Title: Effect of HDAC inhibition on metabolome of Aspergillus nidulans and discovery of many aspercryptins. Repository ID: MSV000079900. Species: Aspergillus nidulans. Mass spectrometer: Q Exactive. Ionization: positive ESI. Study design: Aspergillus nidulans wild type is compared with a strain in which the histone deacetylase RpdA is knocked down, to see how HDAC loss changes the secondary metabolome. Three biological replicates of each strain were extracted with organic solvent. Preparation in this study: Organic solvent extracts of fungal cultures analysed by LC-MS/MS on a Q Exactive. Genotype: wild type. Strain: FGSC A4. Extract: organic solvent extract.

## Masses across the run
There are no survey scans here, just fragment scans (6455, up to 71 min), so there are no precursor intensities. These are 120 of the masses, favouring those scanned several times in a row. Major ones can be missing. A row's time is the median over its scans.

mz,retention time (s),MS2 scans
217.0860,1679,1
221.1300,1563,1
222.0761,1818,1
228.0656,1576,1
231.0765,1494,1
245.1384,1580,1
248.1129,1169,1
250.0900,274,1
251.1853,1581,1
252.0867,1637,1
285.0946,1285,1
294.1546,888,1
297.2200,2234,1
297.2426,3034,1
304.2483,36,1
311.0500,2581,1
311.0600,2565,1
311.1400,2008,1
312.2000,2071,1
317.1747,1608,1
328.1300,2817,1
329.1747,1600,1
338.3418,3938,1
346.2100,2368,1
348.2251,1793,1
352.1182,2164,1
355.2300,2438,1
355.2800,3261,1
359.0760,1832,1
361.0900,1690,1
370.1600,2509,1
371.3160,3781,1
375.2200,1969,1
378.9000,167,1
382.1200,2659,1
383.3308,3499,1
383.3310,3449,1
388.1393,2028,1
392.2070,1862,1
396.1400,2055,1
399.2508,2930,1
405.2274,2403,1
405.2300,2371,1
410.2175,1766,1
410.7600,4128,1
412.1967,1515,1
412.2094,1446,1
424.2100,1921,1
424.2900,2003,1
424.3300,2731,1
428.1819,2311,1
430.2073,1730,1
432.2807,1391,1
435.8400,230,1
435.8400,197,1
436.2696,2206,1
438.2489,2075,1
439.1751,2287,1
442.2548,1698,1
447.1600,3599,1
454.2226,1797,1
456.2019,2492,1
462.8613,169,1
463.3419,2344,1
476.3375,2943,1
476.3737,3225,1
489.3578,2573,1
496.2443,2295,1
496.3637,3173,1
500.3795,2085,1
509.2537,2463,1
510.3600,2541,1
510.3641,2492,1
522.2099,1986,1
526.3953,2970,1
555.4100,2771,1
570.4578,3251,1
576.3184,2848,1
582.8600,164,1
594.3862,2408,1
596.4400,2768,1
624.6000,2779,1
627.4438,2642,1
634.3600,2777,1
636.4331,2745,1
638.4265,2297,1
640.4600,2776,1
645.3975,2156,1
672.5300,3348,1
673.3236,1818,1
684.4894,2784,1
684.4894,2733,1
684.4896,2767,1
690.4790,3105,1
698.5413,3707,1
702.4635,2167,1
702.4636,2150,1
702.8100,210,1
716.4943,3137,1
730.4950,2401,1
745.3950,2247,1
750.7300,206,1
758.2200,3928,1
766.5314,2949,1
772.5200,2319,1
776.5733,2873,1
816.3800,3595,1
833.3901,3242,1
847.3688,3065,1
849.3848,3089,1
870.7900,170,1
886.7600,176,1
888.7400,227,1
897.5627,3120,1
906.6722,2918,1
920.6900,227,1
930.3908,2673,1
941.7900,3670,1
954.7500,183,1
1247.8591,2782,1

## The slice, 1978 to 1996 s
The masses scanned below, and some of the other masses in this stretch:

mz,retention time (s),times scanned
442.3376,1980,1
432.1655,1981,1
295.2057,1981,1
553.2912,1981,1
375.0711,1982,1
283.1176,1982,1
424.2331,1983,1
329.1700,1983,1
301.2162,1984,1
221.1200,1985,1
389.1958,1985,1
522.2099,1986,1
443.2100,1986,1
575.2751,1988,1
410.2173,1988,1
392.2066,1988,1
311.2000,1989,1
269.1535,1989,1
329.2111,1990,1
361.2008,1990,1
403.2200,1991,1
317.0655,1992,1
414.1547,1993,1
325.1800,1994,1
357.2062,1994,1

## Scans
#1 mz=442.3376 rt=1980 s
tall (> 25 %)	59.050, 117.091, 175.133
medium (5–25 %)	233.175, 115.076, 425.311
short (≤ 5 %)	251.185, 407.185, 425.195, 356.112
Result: [M+NH4]+ of C21H44O8, probably PPG (7), CC(O)COC(C)COC(C)COC(C)COC(C)COC(C)COC(C)CO.
Structure candidates for C21H44O8 [M+NH4]+, most likely first: PPG (7), CC(O)COC(C)COC(C)COC(C)COC(C)COC(C)COC(C)CO (0.85); CC(O)COCC(C)OCC(C)OCC(C)OCC(C)OCC(C)OCC(C)O (0.03); something else (0.12)
Peak assignments: 425.311 = C21H45O8+ (loss of NH3); 251.185 = C12H27O5+; 233.175 = C12H25O4+; 175.133 = C9H19O3+; 117.091 = C6H13O2+; 115.076 = C6H11O2+; 59.050 = C3H7O+

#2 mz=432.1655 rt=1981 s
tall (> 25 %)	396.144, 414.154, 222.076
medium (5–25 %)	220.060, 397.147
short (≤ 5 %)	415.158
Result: Likely formula C22H25NO8 ([M+H]+, ion C22H26NO8+).
Peak assignments: 414.154 = C22H24NO7+ (loss of H2O); 396.144 = C22H22NO6+ (loss of 2 H2O); 222.076 = C11H12NO4+; 220.060 = C11H10NO4+

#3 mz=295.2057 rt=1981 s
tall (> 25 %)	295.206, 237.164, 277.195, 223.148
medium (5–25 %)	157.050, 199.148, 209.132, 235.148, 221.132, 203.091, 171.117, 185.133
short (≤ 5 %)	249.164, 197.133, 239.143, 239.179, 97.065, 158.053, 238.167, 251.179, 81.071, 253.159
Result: Ion formula probably C21H27O+.
Peak assignments: 295.206 = C21H27O+ precursor; 277.195 = C21H25+ (loss of H2O); 253.159 = C18H21O+ (loss of C3H6); 251.179 = C19H23+ (loss of C2H4O); 249.164 = C19H21+ (loss of C2H6O); 239.179 = C18H23+ (loss of C3H4O); 239.143 = C17H19O+ (loss of C4H8); 237.164 = C18H21+ (loss of C3H6O); 235.148 = C18H19+ (loss of C3H8O); 223.148 = C17H19+ (loss of C4H8O); 221.132 = C17H17+ (loss of C4H10O); 209.132 = C16H17+ (loss of C5H10O); 199.148 = C15H19+ (loss of C6H8O); 197.133 = C15H17+ (loss of C6H10O); 185.133 = C14H17+; 171.117 = C13H15+; 97.065 = C6H9O+; 81.071 = C6H9+

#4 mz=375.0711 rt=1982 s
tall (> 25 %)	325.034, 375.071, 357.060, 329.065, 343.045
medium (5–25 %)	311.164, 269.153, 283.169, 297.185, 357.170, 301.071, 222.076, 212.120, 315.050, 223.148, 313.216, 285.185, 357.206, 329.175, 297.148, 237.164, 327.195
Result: Likely formula C18H14O9 ([M+H]+, ion C18H15O9+).
Peak assignments: 375.071 = C18H15O9+ precursor; 357.060 = C18H13O8+ (loss of H2O); 343.045 = C17H11O8+ (loss of CH4O); 329.065 = C17H13O7+ (loss of CH2O2); 325.034 = C17H9O7+; 315.050 = C16H11O7+ (loss of C2H4O2); 301.071 = C16H13O6+ (loss of C2H2O3)

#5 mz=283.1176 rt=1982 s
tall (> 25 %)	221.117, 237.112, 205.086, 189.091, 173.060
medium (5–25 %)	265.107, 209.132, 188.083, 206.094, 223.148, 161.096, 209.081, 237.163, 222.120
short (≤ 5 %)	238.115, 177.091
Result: Likely formula C14H18O6 ([M+H]+, ion C14H19O6+).
Peak assignments: 265.107 = C14H17O5+ (loss of H2O); 237.112 = C13H17O4+ (loss of CH2O2); 221.117 = C13H17O3+ (loss of CH2O3); 209.081 = C11H13O4+ (loss of C3H6O2); 206.094 = C12H14O3+•; 205.086 = C12H13O3+ (loss of C2H6O3); 189.091 = C12H13O2+ (loss of C2H6O4); 188.083 = C12H12O2+•; 177.091 = C11H13O2+; 173.060 = C11H9O2+; 161.096 = C11H13O+

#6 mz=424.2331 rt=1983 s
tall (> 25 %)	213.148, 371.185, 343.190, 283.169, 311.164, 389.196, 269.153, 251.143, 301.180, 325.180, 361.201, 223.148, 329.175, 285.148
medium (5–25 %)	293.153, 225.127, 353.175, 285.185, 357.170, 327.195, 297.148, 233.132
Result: Likely formula C22H30O7 ([M+NH4]+, ion C22H34NO7+). Class: Prenol lipids.
Structure candidates for C22H30O7 [M+NH4]+, most likely first: C=C1CC23CC1(O)CCC2C1(C=O)CC(O)CC(C)(C(=O)OC)C1C3C(=O)OC (0.07); C=C1C(O)C23CC1(O)CCC2C1(C=O)CCCC(C)(C(=O)OC)C1C3C(=O)OC (0.03); something else (0.90)
Peak assignments: 389.196 = C22H29O6+ (loss of H2O + NH3); 371.185 = C22H27O5+ (loss of 2 H2O + NH3); 361.201 = C21H29O5+ (loss of CH5NO2); 357.170 = C21H25O5+; 353.175 = C22H25O4+; 343.190 = C21H27O4+; 329.175 = C20H25O4+; 327.195 = C21H27O3+; 325.180 = C21H25O3+; 311.164 = C20H23O3+; 301.180 = C19H25O3+; 297.148 = C19H21O3+; 293.153 = C20H21O2+; 285.185 = C19H25O2+; 283.169 = C19H23O2+; 233.132 = C18H17+; 225.127 = C16H17O+; 223.148 = C17H19+; 213.148 = C12H21O3+

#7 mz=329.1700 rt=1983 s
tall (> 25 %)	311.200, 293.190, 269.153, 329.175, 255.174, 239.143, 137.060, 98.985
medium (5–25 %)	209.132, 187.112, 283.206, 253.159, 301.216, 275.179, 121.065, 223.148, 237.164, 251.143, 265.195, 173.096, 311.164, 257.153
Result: No formula scored well. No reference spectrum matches.

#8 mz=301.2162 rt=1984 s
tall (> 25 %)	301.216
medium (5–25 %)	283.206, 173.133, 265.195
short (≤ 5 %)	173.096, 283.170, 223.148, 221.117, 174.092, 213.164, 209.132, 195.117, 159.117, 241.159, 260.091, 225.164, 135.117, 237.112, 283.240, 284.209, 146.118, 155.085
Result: Ion formula C20H29O2+; adduct and structure open.
Peak assignments: 301.216 = C20H29O2+ precursor; 283.206 = C20H27O+ (loss of H2O); 265.195 = C20H25+ (loss of 2 H2O); 241.159 = C17H21O+ (loss of C3H8O); 225.164 = C17H21+ (loss of C3H8O2); 223.148 = C17H19+; 213.164 = C16H21+ (loss of C4H8O2); 173.133 = C13H17+; 173.096 = C12H13O+; 159.117 = C12H15+; 155.085 = C12H11+; 135.117 = C10H15+

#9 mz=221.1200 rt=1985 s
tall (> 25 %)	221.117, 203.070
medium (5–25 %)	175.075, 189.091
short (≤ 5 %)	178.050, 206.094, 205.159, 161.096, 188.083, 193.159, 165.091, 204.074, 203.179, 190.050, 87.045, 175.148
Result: Ion formula probably C13H17O3+.

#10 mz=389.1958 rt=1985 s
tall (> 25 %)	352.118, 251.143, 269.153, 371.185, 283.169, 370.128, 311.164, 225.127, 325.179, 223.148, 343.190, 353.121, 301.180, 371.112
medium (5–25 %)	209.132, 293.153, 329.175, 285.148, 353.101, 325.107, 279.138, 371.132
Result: Likely formula C22H28O6 ([M+H]+, ion C22H29O6+). Class: Prenol lipids.
Peak assignments: 371.185 = C22H27O5+ (loss of H2O); 343.190 = C21H27O4+ (loss of CH2O2); 329.175 = C20H25O4+ (loss of C2H4O2); 325.179 = C21H25O3+ (loss of CH2O2 + H2O); 311.164 = C20H23O3+ (loss of C2H6O3); 301.180 = C19H25O3+ (loss of C3H4O3); 293.153 = C20H21O2+; 285.148 = C18H21O3+; 283.169 = C19H23O2+; 279.138 = C19H19O2+; 269.153 = C18H21O2+; 251.143 = C18H19O+; 225.127 = C16H17O+; 223.148 = C17H19+; 209.132 = C16H17+

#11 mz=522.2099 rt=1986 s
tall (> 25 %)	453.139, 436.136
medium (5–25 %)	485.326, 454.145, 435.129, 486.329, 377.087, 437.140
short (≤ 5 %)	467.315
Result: Ion formula probably C27H33NNaO8+.
Peak assignments: 453.139 = C22H24NNaO8+•; 436.136 = C22H23NNaO7+ (loss of C5H10O); 435.129 = C22H22NNaO7+•

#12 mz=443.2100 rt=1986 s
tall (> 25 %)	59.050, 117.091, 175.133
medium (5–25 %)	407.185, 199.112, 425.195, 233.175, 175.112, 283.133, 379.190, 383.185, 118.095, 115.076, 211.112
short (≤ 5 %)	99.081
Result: Low-mass fragments fit 117.091 C6H13O2+, 115.076 C6H11O2+, 59.050 C3H7O+. No formula scored well. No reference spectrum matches.

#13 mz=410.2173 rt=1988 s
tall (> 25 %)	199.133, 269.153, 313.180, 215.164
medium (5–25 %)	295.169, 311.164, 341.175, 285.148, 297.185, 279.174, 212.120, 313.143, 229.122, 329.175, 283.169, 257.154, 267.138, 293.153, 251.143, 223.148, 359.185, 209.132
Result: Likely formula C21H28O7 ([M+NH4]+, ion C21H32NO7+).
Peak assignments: 329.175 = C20H25O4+; 313.180 = C20H25O3+; 313.143 = C19H21O4+; 311.164 = C20H23O3+; 297.185 = C20H25O2+; 295.169 = C20H23O2+; 293.153 = C20H21O2+; 285.148 = C18H21O3+; 283.169 = C19H23O2+; 279.174 = C20H23O+; 269.153 = C18H21O2+; 267.138 = C18H19O2+; 257.154 = C17H21O2+; 251.143 = C18H19O+; 229.122 = C15H17O2+; 223.148 = C17H19+; 215.164 = C12H23O3+; 212.120 = C15H16O+•; 209.132 = C16H17+; 199.133 = C11H19O3+

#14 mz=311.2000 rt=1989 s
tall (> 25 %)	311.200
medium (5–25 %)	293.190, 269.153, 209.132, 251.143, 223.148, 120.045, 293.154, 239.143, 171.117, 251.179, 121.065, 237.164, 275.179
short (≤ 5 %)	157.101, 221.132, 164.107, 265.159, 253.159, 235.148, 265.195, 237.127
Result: Ion formula probably C21H27O2+.
Peak assignments: 311.200 = C21H27O2+ precursor; 293.190 = C21H25O+ (loss of H2O); 275.179 = C21H23+ (loss of 2 H2O); 269.153 = C18H21O2+ (loss of C3H6); 265.195 = C20H25+ (loss of CH2O2); 265.159 = C19H21O+ (loss of C2H6O); 253.159 = C18H21O+ (loss of C3H6O); 251.179 = C19H23+ (loss of C2H4O2); 251.143 = C18H19O+ (loss of C3H8O); 239.143 = C17H19O+ (loss of C4H8O); 237.164 = C18H21+ (loss of C3H6O2); 237.127 = C17H17O+ (loss of C4H10O); 235.148 = C18H19+ (loss of C3H8O2); 223.148 = C17H19+ (loss of C4H8O2); 221.132 = C17H17+ (loss of C4H10O2); 209.132 = C16H17+; 171.117 = C13H15+; 157.101 = C12H13+; 121.065 = C8H9O+

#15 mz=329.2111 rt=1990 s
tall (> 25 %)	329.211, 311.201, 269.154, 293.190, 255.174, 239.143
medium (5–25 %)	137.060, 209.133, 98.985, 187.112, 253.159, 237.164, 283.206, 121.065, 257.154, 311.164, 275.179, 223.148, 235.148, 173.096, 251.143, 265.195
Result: Ion formula C21H29O3+; adduct and structure open.
Peak assignments: 329.211 = C21H29O3+ precursor; 311.201 = C21H27O2+ (loss of H2O); 293.190 = C21H25O+ (loss of 2 H2O); 283.206 = C20H27O+ (loss of CH2O2); 275.179 = C21H23+ (loss of 3 H2O); 269.154 = C18H21O2+ (loss of C3H8O); 265.195 = C20H25+ (loss of CH2O2 + H2O); 257.154 = C17H21O2+ (loss of C4H8O); 255.174 = C18H23O+ (loss of C3H6O2); 253.159 = C18H21O+ (loss of C3H8O2); 251.143 = C18H19O+; 239.143 = C17H19O+ (loss of C4H10O2); 237.164 = C18H21+ (loss of C3H8O3); 235.148 = C18H19+; 223.148 = C17H19+; 209.133 = C16H17+; 187.112 = C13H15O+; 173.096 = C12H13O+; 137.060 = C8H9O2+; 121.065 = C8H9O+

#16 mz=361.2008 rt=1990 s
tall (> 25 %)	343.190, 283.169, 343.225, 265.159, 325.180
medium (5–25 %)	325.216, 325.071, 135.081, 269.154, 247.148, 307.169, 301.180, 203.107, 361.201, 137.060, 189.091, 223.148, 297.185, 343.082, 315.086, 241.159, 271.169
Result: Likely formula C21H28O5 ([M+H]+, ion C21H29O5+).
Structure candidates for C21H28O5 [M+H]+, most likely first: CC12OCC3OC4=C5CC=C6CC(O)C(O)CC6(C)C5CCC4(CO1)C32 (0.07); UNII-ESG3A6MQJ0, CC12C=CC(=O)CC1CCC1C2C(=O)CC2(C)C1CCC2(O)C(=O)CO (0.06); CC(=O)C1(O)CCC2(O)C3CCC4=CC(=O)CCC4(C)C3C(=O)CC12C (0.04); CC(=O)C1CCC2C3CCC4=CC(=O)C(O)(O)CC4(C)C3C(=O)CC12C (0.03); something else (0.80)
Peak assignments: 361.201 = C21H29O5+ precursor; 343.190 = C21H27O4+ (loss of H2O); 325.180 = C21H25O3+ (loss of 2 H2O); 307.169 = C21H23O2+ (loss of 3 H2O); 301.180 = C19H25O3+ (loss of C2H4O2); 297.185 = C20H25O2+ (loss of CH2O2 + H2O); 283.169 = C19H23O2+ (loss of C2H6O3); 271.169 = C18H23O2+ (loss of C3H6O3); 269.154 = C18H21O2+ (loss of C3H8O3); 265.159 = C19H21O+; 247.148 = C19H19+; 241.159 = C17H21O+; 223.148 = C17H19+; 203.107 = C13H15O2+; 189.091 = C12H13O2+; 137.060 = C8H9O2+; 135.081 = C9H11O+

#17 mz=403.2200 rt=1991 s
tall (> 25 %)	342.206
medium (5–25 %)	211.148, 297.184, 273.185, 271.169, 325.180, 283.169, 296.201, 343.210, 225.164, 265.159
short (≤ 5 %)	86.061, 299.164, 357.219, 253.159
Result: Ion formula probably C22H31N2O5+.
Peak assignments: 357.219 = C21H29N2O3+ (loss of CH2O2); 342.206 = C21H28NO3+ (loss of CH3NO2); 325.180 = C21H25O3+ (loss of CH6N2O2); 299.164 = C19H23O3+; 297.184 = C20H25O2+; 296.201 = C20H26NO+; 283.169 = C19H23O2+; 273.185 = C18H25O2+; 271.169 = C18H23O2+; 265.159 = C19H21O+; 253.159 = C18H21O+; 225.164 = C17H21+; 211.148 = C16H19+; 86.061 = C4H8NO+

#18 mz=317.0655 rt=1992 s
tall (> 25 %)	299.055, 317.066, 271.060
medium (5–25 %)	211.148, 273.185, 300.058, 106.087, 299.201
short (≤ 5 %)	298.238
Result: Losses from the precursor: H2O to 299.055, CH2O2 to 271.060. Candidate ion formulas, none certain: C16H13O7+ 0.89. The first would be C16H12O7 as [M+H]+. If C16H13O7+: fragments: 299.055 C16H11O6+, 271.060 C15H11O5+. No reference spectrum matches.

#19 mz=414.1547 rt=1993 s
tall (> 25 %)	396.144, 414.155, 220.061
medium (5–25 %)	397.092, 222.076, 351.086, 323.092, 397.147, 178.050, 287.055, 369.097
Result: Ion formula C22H24NO7+; adduct and structure open.
Peak assignments: 414.155 = C22H24NO7+ precursor; 396.144 = C22H22NO6+ (loss of H2O); 369.097 = C20H17O7+ (loss of C2H7N); 351.086 = C20H15O6+; 323.092 = C19H15O5+ (loss of C3H9NO2); 287.055 = C15H11O6+; 222.076 = C11H12NO4+; 220.061 = C11H10NO4+; 178.050 = C9H8NO3+

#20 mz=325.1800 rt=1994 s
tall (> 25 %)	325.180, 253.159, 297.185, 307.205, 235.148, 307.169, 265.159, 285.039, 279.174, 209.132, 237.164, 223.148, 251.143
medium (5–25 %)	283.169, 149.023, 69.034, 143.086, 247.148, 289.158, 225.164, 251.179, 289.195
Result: Ion formula C21H25O3+; adduct and structure open.
Peak assignments: 325.180 = C21H25O3+ precursor; 307.169 = C21H23O2+ (loss of H2O); 297.185 = C20H25O2+ (loss of CO); 289.158 = C21H21O+ (loss of 2 H2O); 283.169 = C19H23O2+ (loss of C2H2O); 279.174 = C20H23O+ (loss of CH2O2); 265.159 = C19H21O+ (loss of C2H4O2); 253.159 = C18H21O+ (loss of C3H4O2); 251.179 = C19H23+ (loss of C2H2O3); 251.143 = C18H19O+ (loss of C3H6O2); 247.148 = C19H19+ (loss of C2H6O3); 237.164 = C18H21+ (loss of C3H4O3); 235.148 = C18H19+ (loss of C3H6O3); 225.164 = C17H21+; 223.148 = C17H19+; 209.132 = C16H17+; 149.023 = C8H5O3+; 143.086 = C11H11+; 69.034 = C4H5O+

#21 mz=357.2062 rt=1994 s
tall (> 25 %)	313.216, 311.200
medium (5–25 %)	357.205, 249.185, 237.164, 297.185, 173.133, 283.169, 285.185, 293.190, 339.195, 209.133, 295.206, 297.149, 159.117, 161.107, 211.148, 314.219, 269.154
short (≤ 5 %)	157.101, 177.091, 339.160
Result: Ion formula C22H29O4+; adduct and structure open.
Peak assignments: 357.205 = C22H29O4+ precursor; 339.195 = C22H27O3+ (loss of H2O); 313.216 = C21H29O2+ (loss of CO2); 311.200 = C21H27O2+ (loss of CH2O2); 297.185 = C20H25O2+ (loss of C2H4O2); 297.149 = C19H21O3+ (loss of C3H8O); 295.206 = C21H27O+ (loss of CH2O3); 293.190 = C21H25O+ (loss of CH2O2 + H2O); 285.185 = C19H25O2+ (loss of C3H4O2); 283.169 = C19H23O2+ (loss of C3H6O2); 269.154 = C18H21O2+ (loss of C4H8O2); 249.185 = C16H25O2+; 237.164 = C18H21+; 211.148 = C16H19+; 209.133 = C16H17+; 177.091 = C11H13O2+; 173.133 = C13H17+; 159.117 = C12H15+; 157.101 = C12H13+

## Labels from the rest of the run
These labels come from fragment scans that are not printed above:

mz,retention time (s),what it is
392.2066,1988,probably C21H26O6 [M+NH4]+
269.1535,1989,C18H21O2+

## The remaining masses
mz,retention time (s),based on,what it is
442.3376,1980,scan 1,"likely PPG (7), C21H44O8 [M+NH4]+, usually a lab contaminant"
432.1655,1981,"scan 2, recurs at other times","probably C22H25NO8 [M+H]+ (perhaps background, or a peak's tail)"
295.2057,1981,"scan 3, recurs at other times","tentatively C21H27O+ (perhaps background, or a peak's tail)"
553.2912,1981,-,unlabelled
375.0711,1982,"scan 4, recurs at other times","probably C18H14O9 [M+H]+ (perhaps background, or a peak's tail)"
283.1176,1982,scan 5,probably C14H18O6 [M+H]+
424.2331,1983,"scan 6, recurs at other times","probably C22H30O7 [M+NH4]+ (perhaps background, or a peak's tail)"
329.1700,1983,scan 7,unlabelled
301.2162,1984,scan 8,C20H29O2+
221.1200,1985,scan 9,tentatively C13H17O3+
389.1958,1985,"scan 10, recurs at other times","probably C22H28O6 [M+H]+ (perhaps background, or a peak's tail)"
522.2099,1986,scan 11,tentatively C27H33NNaO8+
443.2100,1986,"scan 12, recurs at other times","unlabelled (perhaps background, or a peak's tail)"
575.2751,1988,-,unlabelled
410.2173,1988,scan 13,probably C21H28O7 [M+NH4]+
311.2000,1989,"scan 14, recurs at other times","tentatively C21H27O2+ (perhaps background, or a peak's tail)"
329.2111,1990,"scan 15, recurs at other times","C21H29O3+ (perhaps background, or a peak's tail)"
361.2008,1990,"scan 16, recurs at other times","probably C21H28O5 [M+H]+ (perhaps background, or a peak's tail)"
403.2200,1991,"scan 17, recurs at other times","tentatively C22H31N2O5+ (perhaps background, or a peak's tail)"
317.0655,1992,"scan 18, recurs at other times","unlabelled (perhaps background, or a peak's tail)"
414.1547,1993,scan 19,C22H24NO7+
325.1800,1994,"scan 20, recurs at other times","C21H25O3+ (perhaps background, or a peak's tail)"
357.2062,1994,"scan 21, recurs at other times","C22H29O4+ (perhaps background, or a peak's tail)"